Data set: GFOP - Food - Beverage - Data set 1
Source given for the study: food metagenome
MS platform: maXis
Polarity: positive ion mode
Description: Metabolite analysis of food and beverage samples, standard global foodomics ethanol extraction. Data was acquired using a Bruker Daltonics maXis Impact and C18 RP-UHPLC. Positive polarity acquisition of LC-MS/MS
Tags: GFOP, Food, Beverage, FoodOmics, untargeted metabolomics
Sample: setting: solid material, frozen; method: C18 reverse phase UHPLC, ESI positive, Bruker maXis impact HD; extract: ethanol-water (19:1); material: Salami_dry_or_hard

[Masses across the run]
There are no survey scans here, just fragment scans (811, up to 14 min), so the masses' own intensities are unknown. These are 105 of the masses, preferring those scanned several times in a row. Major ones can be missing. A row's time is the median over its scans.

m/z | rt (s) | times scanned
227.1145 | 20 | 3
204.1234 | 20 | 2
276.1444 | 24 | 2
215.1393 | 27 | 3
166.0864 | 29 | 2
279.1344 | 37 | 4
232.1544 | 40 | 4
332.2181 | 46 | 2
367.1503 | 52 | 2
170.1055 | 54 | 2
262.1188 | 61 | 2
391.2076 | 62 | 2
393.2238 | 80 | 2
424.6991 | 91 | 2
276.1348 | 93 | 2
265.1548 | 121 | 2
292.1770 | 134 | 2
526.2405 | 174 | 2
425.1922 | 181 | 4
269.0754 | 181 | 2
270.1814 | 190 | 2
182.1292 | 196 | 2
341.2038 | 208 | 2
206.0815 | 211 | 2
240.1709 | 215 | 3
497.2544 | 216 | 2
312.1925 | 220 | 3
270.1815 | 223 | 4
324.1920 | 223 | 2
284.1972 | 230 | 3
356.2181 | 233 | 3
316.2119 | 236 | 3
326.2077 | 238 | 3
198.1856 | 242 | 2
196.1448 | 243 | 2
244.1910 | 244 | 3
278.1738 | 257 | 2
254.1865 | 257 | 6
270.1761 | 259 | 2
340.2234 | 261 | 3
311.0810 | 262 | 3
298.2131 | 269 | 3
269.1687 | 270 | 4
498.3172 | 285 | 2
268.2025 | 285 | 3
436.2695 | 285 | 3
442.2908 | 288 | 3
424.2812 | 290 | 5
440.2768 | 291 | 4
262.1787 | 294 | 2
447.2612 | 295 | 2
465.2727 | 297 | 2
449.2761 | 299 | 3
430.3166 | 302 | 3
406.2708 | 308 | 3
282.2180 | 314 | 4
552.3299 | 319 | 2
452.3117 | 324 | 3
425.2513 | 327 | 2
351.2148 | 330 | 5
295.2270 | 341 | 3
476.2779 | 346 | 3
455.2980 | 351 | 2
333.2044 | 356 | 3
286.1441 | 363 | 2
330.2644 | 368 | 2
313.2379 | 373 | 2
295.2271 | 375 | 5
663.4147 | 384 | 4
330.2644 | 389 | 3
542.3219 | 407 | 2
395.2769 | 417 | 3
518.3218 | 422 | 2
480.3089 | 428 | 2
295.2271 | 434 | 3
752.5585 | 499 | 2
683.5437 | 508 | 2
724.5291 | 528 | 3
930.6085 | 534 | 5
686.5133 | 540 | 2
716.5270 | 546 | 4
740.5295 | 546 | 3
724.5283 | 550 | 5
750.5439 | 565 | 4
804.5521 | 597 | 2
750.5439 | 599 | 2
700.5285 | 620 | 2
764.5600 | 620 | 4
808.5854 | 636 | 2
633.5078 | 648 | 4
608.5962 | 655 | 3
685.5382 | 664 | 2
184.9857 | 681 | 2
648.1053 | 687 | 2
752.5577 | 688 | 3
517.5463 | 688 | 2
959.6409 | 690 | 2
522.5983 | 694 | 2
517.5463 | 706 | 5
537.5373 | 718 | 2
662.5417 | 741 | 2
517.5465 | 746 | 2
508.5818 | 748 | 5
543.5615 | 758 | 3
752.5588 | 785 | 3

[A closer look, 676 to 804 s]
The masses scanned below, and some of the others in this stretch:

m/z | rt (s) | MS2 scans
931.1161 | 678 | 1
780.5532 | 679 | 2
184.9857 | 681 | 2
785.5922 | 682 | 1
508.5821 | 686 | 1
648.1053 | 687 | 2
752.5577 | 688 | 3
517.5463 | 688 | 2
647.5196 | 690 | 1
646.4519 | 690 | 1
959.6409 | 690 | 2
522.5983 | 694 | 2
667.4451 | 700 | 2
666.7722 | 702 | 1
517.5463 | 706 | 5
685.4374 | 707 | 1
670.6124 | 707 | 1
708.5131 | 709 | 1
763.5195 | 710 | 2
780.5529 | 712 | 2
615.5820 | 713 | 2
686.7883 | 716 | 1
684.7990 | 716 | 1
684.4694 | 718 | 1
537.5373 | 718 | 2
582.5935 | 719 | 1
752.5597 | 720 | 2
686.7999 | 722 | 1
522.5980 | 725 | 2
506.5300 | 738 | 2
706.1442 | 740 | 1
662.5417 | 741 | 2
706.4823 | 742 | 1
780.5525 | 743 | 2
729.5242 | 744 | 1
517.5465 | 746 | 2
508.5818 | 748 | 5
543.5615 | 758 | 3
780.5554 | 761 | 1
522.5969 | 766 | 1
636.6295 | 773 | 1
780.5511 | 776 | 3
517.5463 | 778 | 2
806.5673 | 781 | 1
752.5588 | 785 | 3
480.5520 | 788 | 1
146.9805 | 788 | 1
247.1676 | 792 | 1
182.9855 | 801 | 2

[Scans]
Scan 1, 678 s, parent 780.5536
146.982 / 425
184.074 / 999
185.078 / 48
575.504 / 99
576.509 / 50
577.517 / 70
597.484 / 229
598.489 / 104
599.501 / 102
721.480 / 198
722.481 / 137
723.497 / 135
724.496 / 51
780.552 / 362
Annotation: Ion formula probably C42H80NNaO8P+. (p = 0.62). Likely class: Glycerophospholipids.
Peaks: 780.552 precursor; 723.497 C39H73NaO8P+ (loss of C3H7N); 721.480 C39H71NaO8P+ (loss of C3H9N); 599.501 C37H68NaO4+; 577.517 C35H70NaO4+; 146.982 C2H5NaO4P+

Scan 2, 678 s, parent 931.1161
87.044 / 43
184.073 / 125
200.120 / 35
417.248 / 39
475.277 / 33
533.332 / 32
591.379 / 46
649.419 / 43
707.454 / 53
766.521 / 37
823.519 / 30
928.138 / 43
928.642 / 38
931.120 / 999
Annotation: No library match. No confident formula. By mass alone: 87.044 C4H7O2+.

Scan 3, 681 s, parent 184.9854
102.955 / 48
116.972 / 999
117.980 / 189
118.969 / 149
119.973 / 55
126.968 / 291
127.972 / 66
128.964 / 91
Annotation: Likely inorganic or metal-containing ion. (p = 0.80)

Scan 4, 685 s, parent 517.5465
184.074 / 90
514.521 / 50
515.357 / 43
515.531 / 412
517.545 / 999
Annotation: Ion formula probably C35H69N2+.

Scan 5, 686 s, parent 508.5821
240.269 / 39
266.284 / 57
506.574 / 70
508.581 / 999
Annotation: Ion formula probably C35H74N+.

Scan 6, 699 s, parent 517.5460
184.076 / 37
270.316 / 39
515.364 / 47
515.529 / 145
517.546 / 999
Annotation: Ion formula probably C35H69N2+.

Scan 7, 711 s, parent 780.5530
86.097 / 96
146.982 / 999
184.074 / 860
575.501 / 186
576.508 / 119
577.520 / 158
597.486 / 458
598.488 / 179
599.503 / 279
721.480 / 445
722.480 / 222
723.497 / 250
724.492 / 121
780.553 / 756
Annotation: Tentatively the lipid PC 34:2 (C42H80NO8P, [M+Na]+). (p = 0.59).
Peaks: 780.553 precursor; 723.497 C39H73NaO8P+ (loss of C3H7N); 721.480 C39H71NaO8P+ (loss of C3H9N); 577.520 C37H69O4+; 575.501 C35H68NaO4+; 146.982 C2H5NaO4P+; 86.097 C5H12N+

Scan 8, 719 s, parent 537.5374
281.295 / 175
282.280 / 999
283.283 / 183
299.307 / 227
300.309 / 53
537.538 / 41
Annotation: Tentatively N-[2-(hexadecanoylamino)ethyl]hexadecanamide, CCCCCCCCCCCCCCCC(=O)NCCNC(=O)CCCCCCCCCCCCCCC or a related isomer (C34H68N2O2, [M+H]+). (p = 0.68).
Peaks: 537.538 precursor; 299.307 C18H39N2O+; 282.280 C18H36NO+; 281.295 C18H37N2+

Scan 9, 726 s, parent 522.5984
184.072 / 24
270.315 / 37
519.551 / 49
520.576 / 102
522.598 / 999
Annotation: Ion formula probably C36H76N+.

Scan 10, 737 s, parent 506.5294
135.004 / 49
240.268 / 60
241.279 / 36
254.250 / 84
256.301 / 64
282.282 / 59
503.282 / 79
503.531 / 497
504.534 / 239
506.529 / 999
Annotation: Likely inorganic or metal-containing ion. (p = 0.80)

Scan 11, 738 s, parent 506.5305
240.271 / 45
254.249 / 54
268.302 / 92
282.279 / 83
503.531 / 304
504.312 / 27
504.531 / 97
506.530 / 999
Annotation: Likely inorganic or metal-containing ion. (p = 0.80)

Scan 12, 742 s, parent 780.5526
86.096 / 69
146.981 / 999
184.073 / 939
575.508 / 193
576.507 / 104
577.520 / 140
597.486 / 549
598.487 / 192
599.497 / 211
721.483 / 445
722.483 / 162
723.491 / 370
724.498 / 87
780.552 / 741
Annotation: Ion formula probably C42H80NNaO8P+. (p = 0.62). Likely class: Glycerophospholipids.
Peaks: 780.552 precursor; 577.520 C37H69O4+; 575.508 C40H65NO+•; 146.981 C2H5NaO4P+; 86.096 C5H12N+

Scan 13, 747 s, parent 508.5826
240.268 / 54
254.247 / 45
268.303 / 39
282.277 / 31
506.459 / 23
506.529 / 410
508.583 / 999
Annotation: Ion formula probably C35H74N+. This scan alone may not settle the call.

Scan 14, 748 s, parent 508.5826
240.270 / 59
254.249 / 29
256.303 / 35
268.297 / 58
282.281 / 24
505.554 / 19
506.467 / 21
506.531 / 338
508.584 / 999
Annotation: Ion formula probably C35H74N+. This scan alone may not settle the call.

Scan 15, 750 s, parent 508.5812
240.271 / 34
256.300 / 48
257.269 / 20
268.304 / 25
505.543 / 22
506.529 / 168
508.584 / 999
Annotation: Ion formula probably C35H74N+. This scan alone may not settle the call.

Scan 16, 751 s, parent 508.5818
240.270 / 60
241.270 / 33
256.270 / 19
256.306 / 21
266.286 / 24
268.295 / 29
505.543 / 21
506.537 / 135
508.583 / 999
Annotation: Ion formula probably C35H74N+. This scan alone may not settle the call.

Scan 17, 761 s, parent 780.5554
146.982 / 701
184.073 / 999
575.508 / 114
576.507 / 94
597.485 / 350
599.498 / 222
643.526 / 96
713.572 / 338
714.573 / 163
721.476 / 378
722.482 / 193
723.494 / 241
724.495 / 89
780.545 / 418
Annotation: Ion formula probably C42H80NNaO8P+. (p = 0.62).
Peaks: 780.545 precursor; 723.494 C39H73NaO8P+ (loss of C3H7N); 643.526 C39H72NaO5+; 575.508 C40H65NO+•; 146.982 C2H5NaO4P+

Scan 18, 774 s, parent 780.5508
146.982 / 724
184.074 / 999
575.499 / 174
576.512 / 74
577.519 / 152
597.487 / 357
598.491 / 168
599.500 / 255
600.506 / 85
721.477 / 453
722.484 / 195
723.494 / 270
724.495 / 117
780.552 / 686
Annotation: Ion formula probably C42H80NNaO8P+. (p = 0.62).
Peaks: 780.552 precursor; 723.494 C39H73NaO8P+ (loss of C3H7N); 721.477 C39H71NaO8P+ (loss of C3H9N); 599.500 C37H68NaO4+; 146.982 C2H5NaO4P+

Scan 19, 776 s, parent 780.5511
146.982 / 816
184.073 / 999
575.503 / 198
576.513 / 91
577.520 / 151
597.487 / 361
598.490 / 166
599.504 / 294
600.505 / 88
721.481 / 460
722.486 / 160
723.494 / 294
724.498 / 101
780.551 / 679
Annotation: Ion formula probably C42H80NNaO8P+. (p = 0.62). Likely class: Glycerophospholipids.
Peaks: 780.551 precursor; 723.494 C39H73NaO8P+ (loss of C3H7N); 721.481 C39H71NaO8P+ (loss of C3H9N); 599.504 C39H67O4+; 577.520 C37H69O4+; 146.982 C2H5NaO4P+

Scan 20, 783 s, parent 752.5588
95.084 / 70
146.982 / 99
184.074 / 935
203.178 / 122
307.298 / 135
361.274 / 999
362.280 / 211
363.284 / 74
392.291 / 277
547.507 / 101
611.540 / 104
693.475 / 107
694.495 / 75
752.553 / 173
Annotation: Composition C43H79NO7P+; not identified further. (p = 0.92). Likely class: Glycerophospholipids. This scan alone may not settle the call.
Peaks: 752.553 precursor; 611.540 C41H71O3+; 361.274 C23H37O3+; 184.074 C5H15NO4P+

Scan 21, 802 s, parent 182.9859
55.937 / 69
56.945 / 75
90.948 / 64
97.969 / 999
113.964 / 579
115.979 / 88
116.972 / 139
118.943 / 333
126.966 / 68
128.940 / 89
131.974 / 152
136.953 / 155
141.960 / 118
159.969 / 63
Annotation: Likely inorganic or metal-containing ion. (p = 0.80)

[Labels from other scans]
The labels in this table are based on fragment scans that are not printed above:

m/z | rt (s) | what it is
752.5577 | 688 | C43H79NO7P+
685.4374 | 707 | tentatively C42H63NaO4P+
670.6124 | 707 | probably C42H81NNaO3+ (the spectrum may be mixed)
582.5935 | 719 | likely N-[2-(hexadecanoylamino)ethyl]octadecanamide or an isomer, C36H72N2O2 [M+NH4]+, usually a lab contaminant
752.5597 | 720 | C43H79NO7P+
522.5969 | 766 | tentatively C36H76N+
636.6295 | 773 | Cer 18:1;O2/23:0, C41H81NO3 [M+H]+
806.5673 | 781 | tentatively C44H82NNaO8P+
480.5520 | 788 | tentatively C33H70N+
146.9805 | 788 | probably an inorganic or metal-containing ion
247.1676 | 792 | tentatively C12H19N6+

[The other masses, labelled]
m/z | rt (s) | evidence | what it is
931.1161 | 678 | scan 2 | not assigned
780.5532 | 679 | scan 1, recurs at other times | tentatively C42H80NNaO8P+ (perhaps background, or a peak's tail)
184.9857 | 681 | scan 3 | probably an inorganic or metal-containing ion
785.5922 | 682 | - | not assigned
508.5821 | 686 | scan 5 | tentatively C35H74N+
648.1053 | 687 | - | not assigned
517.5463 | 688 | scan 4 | tentatively C35H69N2+
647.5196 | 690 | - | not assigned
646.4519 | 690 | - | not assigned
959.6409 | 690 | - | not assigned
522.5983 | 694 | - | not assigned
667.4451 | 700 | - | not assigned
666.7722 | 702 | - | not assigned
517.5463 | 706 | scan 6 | tentatively C35H69N2+
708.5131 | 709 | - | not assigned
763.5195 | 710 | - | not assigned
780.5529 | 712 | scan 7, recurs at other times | tentatively PC 34:2, C42H80NO8P [M+Na]+ (perhaps background, or a peak's tail)
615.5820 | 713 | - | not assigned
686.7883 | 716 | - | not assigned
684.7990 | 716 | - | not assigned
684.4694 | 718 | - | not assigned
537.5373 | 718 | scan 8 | tentatively N-[2-(hexadecanoylamino)ethyl]hexadecanamide or an isomer, C34H68N2O2 [M+H]+, usually a lab contaminant
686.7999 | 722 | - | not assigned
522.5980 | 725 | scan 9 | tentatively C36H76N+
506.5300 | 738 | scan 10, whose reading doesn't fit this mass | not assigned
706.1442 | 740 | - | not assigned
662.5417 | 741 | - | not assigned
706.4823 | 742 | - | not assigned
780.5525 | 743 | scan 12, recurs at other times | tentatively C42H80NNaO8P+ (perhaps background, or a peak's tail)
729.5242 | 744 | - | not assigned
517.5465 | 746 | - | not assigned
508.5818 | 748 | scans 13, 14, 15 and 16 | tentatively C35H74N+
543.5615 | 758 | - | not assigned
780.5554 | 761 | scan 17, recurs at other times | tentatively C42H80NNaO8P+ (perhaps background, or a peak's tail)
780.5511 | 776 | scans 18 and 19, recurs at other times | tentatively C42H80NNaO8P+ (perhaps background, or a peak's tail)
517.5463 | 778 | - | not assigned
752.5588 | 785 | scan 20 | probably C43H79NO7P+
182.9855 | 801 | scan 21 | probably an inorganic or metal-containing ion